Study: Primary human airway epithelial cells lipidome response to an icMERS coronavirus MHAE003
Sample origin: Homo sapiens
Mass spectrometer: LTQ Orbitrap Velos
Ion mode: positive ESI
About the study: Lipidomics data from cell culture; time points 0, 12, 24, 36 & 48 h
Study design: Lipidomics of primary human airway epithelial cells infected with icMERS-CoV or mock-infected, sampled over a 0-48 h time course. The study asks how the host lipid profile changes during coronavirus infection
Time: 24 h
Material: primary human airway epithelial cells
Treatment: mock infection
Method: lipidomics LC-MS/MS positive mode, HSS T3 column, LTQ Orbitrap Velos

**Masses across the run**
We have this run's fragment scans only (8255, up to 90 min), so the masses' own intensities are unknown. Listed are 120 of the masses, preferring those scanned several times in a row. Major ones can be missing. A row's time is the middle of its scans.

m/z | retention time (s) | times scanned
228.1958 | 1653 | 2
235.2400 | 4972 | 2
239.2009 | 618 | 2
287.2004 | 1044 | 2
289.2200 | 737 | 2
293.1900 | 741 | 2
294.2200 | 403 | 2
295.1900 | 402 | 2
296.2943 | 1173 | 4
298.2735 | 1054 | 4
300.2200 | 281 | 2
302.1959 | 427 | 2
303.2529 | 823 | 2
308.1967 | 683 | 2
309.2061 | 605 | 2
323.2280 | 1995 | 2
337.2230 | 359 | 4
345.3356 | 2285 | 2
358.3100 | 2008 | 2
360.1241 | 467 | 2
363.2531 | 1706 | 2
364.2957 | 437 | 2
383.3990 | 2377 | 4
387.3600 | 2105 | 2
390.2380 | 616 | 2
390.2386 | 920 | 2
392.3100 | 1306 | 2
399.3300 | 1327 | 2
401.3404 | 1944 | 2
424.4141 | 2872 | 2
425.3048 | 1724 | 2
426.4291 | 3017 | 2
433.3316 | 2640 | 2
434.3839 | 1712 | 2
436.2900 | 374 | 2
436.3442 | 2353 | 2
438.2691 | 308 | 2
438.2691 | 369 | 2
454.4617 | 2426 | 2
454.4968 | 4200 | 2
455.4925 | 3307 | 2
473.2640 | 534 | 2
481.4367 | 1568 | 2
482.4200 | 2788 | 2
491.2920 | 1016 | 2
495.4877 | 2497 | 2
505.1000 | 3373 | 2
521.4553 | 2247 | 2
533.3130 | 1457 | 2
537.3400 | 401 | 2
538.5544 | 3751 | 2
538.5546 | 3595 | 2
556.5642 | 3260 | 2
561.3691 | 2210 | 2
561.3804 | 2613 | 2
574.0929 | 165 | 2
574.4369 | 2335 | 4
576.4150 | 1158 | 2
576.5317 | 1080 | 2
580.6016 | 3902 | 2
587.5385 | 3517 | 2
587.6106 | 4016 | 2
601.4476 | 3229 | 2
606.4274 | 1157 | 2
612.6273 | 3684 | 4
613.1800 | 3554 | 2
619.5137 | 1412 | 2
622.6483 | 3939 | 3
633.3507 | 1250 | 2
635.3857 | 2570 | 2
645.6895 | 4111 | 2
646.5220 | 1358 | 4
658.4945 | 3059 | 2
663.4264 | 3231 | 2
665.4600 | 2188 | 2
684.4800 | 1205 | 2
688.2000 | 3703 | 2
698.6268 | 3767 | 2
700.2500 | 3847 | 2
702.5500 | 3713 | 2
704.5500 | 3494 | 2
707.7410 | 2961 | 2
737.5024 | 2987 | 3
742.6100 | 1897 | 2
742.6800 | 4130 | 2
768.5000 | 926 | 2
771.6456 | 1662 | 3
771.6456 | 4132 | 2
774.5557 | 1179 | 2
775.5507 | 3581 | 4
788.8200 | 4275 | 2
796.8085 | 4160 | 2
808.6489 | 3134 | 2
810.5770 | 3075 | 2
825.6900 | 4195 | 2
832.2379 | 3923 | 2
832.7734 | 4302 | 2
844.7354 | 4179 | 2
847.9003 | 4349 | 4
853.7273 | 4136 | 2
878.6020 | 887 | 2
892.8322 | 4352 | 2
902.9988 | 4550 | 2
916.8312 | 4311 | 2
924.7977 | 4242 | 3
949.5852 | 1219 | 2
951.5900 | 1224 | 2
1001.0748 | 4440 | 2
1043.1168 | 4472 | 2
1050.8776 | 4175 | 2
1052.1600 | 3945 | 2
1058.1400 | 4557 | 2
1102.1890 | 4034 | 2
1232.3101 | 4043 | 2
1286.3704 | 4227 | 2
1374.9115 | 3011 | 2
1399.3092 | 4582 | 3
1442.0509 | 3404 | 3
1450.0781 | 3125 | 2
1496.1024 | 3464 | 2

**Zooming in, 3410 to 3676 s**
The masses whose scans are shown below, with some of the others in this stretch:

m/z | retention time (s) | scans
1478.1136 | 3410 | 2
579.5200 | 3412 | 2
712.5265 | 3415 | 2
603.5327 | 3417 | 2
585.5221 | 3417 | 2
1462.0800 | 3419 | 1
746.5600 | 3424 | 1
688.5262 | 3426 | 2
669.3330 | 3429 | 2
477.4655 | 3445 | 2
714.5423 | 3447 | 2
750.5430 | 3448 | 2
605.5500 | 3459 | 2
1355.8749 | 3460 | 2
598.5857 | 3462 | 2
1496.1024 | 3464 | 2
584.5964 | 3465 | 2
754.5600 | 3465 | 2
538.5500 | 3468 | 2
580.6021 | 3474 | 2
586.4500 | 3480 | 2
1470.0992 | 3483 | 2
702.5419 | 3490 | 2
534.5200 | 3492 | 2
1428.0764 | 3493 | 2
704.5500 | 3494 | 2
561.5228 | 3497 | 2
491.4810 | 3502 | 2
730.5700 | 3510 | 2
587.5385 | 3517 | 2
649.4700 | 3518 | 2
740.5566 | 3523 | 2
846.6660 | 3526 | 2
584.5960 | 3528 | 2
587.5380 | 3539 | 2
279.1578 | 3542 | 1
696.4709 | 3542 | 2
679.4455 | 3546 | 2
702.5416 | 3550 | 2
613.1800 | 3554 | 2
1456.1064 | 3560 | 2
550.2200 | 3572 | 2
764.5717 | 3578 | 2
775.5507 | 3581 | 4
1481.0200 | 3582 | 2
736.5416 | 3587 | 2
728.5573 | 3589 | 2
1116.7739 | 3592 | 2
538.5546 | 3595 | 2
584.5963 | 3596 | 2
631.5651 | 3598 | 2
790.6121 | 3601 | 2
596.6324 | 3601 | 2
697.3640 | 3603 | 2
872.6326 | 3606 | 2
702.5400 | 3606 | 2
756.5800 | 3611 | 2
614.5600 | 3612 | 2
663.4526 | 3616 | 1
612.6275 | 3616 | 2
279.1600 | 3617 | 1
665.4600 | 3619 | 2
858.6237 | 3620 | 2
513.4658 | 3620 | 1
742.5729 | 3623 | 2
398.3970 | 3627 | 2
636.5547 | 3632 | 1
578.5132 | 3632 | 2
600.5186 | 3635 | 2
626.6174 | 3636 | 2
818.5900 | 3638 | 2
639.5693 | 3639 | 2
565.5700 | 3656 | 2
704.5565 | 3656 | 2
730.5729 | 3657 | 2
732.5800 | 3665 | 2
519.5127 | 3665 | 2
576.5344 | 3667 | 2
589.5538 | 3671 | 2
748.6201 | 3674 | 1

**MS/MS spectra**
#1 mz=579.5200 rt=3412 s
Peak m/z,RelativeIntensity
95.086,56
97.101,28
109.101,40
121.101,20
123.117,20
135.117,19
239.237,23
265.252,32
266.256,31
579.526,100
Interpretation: By mass alone: 135.117 C10H15+, 123.117 C9H15+, 121.101 C9H13+, 109.101 C8H13+, 97.101 C7H13+, 95.086 C7H11+.

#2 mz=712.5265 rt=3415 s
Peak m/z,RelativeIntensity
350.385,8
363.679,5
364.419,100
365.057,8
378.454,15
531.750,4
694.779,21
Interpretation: The ion is C40H75NO7P+. This scan alone may not settle the call. Some main peaks are unassigned, so the spectrum may be mixed.

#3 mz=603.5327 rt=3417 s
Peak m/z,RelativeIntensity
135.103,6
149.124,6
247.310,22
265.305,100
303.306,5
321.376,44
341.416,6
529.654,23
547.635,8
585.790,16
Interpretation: The ion is C39H71O4+. This scan alone may not settle the call. Some main peaks are unassigned, so the spectrum may be mixed.

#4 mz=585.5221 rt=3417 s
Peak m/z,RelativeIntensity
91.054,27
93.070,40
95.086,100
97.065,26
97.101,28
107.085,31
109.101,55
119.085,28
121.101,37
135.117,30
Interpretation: Best ion formula, uncertain: C39H69O3+.
Assigned peaks: 135.117 = C10H15+ | 121.101 = C9H13+ | 119.085 = C9H11+ | 109.101 = C8H13+ | 107.085 = C8H11+ | 97.101 = C7H13+ | 97.065 = C6H9O+ | 95.086 = C7H11+ | 93.070 = C7H9+ | 91.054 = C7H7+

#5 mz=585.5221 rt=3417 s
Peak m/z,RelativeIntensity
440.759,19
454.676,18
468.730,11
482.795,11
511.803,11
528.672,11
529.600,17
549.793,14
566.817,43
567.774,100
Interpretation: The ion is C39H69O3+. This ion alone may not settle the call. Some main peaks are unassigned, so the spectrum may be mixed.

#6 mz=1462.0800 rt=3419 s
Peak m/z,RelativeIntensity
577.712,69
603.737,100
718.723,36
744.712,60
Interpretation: Best ion formula, uncertain: C78H156N2NaO16P2+. This ion alone may not settle the call. Some main peaks are unassigned, so the spectrum may be mixed.

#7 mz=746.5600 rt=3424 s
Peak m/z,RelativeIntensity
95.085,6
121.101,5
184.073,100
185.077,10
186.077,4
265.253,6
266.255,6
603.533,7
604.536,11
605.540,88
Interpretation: Neutral losses: C2H8NO4P to 605.540. By mass alone: 95.085 C7H11+.

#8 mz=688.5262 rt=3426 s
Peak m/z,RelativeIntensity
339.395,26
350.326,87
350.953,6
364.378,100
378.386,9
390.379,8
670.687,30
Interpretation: The ion is C38H75NO7P+. This scan alone may not settle the call. Some main peaks are unassigned, so the spectrum may be mixed.

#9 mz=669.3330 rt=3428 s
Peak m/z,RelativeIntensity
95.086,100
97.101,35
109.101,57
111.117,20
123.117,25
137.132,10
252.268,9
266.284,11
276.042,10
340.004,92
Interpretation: By mass alone: 137.132 C10H17+, 123.117 C9H15+, 111.117 C8H15+, 109.101 C8H13+, 97.101 C7H13+, 95.086 C7H11+.

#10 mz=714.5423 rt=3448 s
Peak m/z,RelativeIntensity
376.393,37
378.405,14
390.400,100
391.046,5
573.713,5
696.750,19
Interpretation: The ion is C40H77NO7P+. This scan alone may not settle the call. Some main peaks are unassigned, so the spectrum may be mixed.

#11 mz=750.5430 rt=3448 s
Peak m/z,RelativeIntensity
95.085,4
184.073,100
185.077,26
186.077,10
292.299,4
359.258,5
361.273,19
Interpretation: Best ion formula, uncertain: C43H77NO7P+. Likely class: Glycerophospholipids.
Assigned peaks: 361.273 = C23H37O3+ | 359.258 = C23H35O3+ | 292.299 = C20H38N+ | 184.073 = C5H15NO4P+ | 95.085 = C7H11+

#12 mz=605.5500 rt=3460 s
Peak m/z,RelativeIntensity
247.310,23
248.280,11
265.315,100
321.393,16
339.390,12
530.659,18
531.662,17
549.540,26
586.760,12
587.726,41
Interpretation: The ion is C39H73O4+. This scan alone may not settle the call.

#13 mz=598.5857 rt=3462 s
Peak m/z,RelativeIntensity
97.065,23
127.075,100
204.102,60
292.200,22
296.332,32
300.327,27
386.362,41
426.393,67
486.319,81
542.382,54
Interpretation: Unknown.

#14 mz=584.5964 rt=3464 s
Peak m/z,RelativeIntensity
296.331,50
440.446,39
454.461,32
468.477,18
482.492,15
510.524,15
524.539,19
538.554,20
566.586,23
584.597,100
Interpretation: Best ion formula, uncertain: C37H78NO3+.
Assigned peaks: 584.597 = C37H78NO3+ (precursor) | 566.586 = C37H76NO2+ loss of H2O | 538.554 = C35H72NO2+ loss of C2H6O | 524.539 = C34H70NO2+ loss of C3H8O | 510.524 = C33H68NO2+ loss of C4H10O | 482.492 = C31H64NO2+ | 468.477 = C30H62NO2+ | 454.461 = C29H60NO2+ | 440.446 = C28H58NO2+ | 296.331 = C20H42N+

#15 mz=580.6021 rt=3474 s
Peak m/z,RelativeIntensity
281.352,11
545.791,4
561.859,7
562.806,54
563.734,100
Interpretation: The ion is C38H78NO2+. This scan alone may not settle the call.

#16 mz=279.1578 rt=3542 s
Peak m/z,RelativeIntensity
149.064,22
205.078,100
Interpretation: Best ion formula, uncertain: C16H23O4+. This scan alone may not settle the call. Some main peaks are unassigned, so the spectrum may be mixed.

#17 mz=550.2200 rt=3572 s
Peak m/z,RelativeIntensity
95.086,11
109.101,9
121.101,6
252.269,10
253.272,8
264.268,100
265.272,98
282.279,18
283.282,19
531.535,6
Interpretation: By mass alone: 121.101 C9H13+, 109.101 C8H13+, 95.086 C7H11+.

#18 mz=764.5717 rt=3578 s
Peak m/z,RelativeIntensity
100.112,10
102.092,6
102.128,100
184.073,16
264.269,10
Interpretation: By mass alone: 102.128 C6H16N+, 102.092 C5H12NO+, 100.112 C6H14N+.

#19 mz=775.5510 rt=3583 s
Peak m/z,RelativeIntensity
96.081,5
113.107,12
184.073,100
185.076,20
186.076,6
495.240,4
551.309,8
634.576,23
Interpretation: By mass alone: 113.107 C6H13N2+, 96.081 C6H10N+.

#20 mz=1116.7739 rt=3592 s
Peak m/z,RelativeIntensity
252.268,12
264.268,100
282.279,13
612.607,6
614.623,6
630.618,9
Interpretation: [M+H-H2O]+ of C60H111NO18; a weak lead is iGb3Cer d18:1/24:1, CCCCCCCCC=CCCCCCCCCCCCCCC(=O)NC(COC1OC(CO)C(OC2OC(CO)C(O)C(OC3OC(CO)C(O)C(O)C3O)C2O)C(O)C1O)C(O)C=CCCCCCCCCCCCCC or something close to it. Likely class: Sphingolipids.
Assigned peaks: 630.618 = C42H80NO2+ | 614.623 = C42H80NO+ | 282.279 = C18H36NO+ | 264.268 = C18H34N+ | 252.268 = C17H34N+

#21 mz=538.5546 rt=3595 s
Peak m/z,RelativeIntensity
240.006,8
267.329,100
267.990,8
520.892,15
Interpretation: Best ion formula, uncertain: C35H72NO2+. Some main peaks are unassigned, so the spectrum may be mixed.

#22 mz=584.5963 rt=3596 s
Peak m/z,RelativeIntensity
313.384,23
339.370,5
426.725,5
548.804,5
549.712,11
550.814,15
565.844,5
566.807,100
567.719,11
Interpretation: Best ion formula, uncertain: C37H78NO3+. This scan alone may not settle the call. Some main peaks are unassigned, so the spectrum may be mixed.

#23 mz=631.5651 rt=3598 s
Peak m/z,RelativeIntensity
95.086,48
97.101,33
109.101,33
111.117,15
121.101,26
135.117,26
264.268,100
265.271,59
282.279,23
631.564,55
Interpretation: Best ion formula, uncertain: C41H75O4+. This scan alone may not settle the call.
Assigned peaks: 631.564 = C41H75O4+ (precursor) | 135.117 = C10H15+ | 121.101 = C9H13+ | 111.117 = C8H15+ | 109.101 = C8H13+ | 97.101 = C7H13+ | 95.086 = C7H11+

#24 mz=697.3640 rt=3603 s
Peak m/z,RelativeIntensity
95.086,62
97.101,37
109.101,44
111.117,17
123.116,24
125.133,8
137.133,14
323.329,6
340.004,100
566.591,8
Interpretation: By mass alone: 137.133 C10H17+, 125.133 C9H17+, 123.116 C9H15+, 111.117 C8H15+, 109.101 C8H13+, 97.101 C7H13+, 95.086 C7H11+.

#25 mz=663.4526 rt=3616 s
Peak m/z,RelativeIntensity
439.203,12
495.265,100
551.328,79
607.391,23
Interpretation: [M+H]+ of C42H63O4P, probably Tris(2,4-di-tert-butylphenyl)phosphate, CC(C)(C)c1ccc(OP(=O)(Oc2ccc(C(C)(C)C)cc2C(C)(C)C)Oc2ccc(C(C)(C)C)cc2C(C)(C)C)c(C(C)(C)C)c1. Likely class: Organic phosphoric acids and derivatives.
Chance of each structure for C42H63O4P [M+H]+: Tris(2,4-di-tert-butylphenyl)phosphate, CC(C)(C)c1ccc(OP(=O)(Oc2ccc(C(C)(C)C)cc2C(C)(C)C)Oc2ccc(C(C)(C)C)cc2C(C)(C)C)c(C(C)(C)C)c1 80% | tris(3,5-ditert-butylphenyl) phosphate, CC(C)(C)c1cc(OP(=O)(Oc2cc(C(C)(C)C)cc(C(C)(C)C)c2)Oc2cc(C(C)(C)C)cc(C(C)(C)C)c2)cc(C(C)(C)C)c1 4% | none of these 16%
Assigned peaks: 607.391 = C38H56O4P+ loss of C4H8 | 551.328 = C34H48O4P+ | 495.265 = C30H40O4P+ | 439.203 = C26H32O4P+

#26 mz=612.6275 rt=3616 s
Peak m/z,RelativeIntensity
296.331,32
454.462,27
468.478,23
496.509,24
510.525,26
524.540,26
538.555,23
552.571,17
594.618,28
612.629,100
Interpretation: Neutral losses: H2O to 594.618. Formula candidates: C39H82NO3+, score 0.89. The first would be C39H81NO3 as [M+H]+. Under C39H82NO3+: assigned product ions: 594.618 C39H80NO2+, 552.571 C36H74NO2+, 538.555 C35H72NO2+, 524.540 C34H70NO2+, 510.525 C33H68NO2+, 496.509 C32H66NO2+, 468.478 C30H62NO2+, 454.462 C29H60NO2+, 296.331 C20H42N+.

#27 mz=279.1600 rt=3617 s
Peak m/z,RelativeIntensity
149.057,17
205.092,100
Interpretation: Best ion formula, uncertain: C16H23O4+. This scan alone may not settle the call. Some main peaks are unassigned, so the spectrum may be mixed.

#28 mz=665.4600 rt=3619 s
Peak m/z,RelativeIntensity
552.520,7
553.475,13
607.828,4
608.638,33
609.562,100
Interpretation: Best ion formula, uncertain: C42H64O4P+. What was isolated is the M+2 isotope of that ion.

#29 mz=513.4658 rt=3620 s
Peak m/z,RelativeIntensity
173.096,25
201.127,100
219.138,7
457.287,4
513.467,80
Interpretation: Formula candidates: C35H61O2+, score 0.89. The first would be C35H60O2 as [M+H]+. Under C35H61O2+: assigned product ions: 219.138 C14H19O2+, 201.127 C14H17O+, 173.096 C12H13O+.

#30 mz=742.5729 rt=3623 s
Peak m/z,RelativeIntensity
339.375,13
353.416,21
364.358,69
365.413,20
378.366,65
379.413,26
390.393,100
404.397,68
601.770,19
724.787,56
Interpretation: The ion is C42H81NO7P+. This scan alone may not settle the call. Some main peaks are unassigned, so the spectrum may be mixed.

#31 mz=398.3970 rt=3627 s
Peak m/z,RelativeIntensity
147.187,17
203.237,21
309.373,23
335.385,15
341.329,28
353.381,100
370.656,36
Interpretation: The ion is C25H52NO2+. This scan alone may not settle the call.

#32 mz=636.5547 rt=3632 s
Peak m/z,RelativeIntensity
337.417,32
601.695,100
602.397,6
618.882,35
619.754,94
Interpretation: The ion is C39H74NO5+. This scan alone may not settle the call. Some main peaks are unassigned, so the spectrum may be mixed.

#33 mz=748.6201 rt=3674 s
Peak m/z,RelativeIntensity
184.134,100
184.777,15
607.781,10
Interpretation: Formula candidates: C42H87NO7P+, score 0.35; C49H82NO4+, score 0.09.

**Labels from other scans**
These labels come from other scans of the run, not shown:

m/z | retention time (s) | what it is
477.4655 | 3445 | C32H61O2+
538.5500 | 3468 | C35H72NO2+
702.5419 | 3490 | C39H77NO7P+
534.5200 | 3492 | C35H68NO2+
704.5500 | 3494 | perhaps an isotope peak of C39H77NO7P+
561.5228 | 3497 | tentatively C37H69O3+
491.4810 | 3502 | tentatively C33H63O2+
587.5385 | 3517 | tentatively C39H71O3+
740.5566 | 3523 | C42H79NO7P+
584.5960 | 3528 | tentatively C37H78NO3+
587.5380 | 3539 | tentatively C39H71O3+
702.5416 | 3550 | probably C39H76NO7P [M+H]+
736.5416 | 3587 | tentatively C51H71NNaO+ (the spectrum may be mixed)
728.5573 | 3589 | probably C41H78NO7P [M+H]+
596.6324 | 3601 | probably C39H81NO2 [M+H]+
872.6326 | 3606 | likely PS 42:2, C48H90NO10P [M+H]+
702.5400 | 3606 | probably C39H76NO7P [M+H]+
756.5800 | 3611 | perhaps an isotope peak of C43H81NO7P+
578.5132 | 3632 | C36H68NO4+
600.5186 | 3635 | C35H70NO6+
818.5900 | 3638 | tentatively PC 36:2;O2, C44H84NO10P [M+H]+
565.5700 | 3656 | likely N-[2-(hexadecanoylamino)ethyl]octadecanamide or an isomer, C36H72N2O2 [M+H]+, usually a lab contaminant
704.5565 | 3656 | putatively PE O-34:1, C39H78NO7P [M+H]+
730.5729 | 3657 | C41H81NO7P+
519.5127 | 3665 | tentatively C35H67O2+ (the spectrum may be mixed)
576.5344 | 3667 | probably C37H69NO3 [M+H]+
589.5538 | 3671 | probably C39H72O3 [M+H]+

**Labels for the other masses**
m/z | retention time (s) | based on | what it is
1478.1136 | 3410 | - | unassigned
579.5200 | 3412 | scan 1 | unassigned
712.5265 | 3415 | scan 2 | probably C40H75NO7P+ (the spectrum may be mixed)
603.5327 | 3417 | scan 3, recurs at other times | probably C39H71O4+ (the spectrum may be mixed) (perhaps background, or a peak's tail)
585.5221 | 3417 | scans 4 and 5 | tentatively C39H69O3+
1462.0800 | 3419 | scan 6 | tentatively C78H156N2NaO16P2+ (the spectrum may be mixed)
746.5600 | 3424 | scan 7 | unassigned
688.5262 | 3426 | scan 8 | probably C38H75NO7P+ (the spectrum may be mixed)
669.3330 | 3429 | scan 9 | unassigned
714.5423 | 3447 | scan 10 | probably C40H77NO7P+ (the spectrum may be mixed)
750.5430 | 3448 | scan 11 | tentatively C43H77NO7P+
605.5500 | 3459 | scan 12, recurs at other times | probably C39H73O4+ (perhaps background, or a peak's tail)
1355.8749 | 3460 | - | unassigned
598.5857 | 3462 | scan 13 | unassigned
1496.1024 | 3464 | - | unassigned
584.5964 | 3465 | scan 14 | tentatively C37H78NO3+
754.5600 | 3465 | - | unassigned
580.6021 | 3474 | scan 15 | probably C38H78NO2+
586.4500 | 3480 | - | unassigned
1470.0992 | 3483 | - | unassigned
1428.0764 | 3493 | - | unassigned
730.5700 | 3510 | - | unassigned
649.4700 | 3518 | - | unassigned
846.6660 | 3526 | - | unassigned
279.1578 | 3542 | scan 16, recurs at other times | tentatively C16H23O4+ (the spectrum may be mixed) (perhaps background, or a peak's tail)
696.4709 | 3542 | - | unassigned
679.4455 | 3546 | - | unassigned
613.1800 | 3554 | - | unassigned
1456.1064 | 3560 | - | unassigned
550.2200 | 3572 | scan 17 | unassigned
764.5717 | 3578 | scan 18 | unassigned
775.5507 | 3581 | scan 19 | unassigned
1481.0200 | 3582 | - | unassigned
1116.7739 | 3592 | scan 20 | tentatively iGb3Cer d18:1/24:1 or an isomer, C60H111NO18 [M+H-H2O]+
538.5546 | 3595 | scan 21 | tentatively C35H72NO2+ (the spectrum may be mixed)
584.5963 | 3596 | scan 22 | tentatively C37H78NO3+ (the spectrum may be mixed)
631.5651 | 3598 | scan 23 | tentatively C41H75O4+
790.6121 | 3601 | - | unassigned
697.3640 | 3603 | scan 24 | unassigned
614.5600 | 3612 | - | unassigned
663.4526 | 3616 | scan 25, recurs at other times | likely Tris(2,4-di-tert-butylphenyl)phosphate, C42H63O4P [M+H]+, usually a lab contaminant (perhaps background, or a peak's tail)
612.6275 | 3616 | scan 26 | unassigned
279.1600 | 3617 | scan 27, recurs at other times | tentatively C16H23O4+ (the spectrum may be mixed) (perhaps background, or a peak's tail)
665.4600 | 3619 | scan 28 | perhaps an isotope peak of C42H64O4P+
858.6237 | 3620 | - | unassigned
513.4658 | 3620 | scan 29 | unassigned
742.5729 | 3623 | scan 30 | probably C42H81NO7P+ (the spectrum may be mixed)
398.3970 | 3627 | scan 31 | probably C25H52NO2+
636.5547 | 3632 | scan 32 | probably C39H74NO5+ (the spectrum may be mixed)
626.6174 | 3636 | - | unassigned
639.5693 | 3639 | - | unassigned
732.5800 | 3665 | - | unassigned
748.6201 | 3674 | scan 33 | unassigned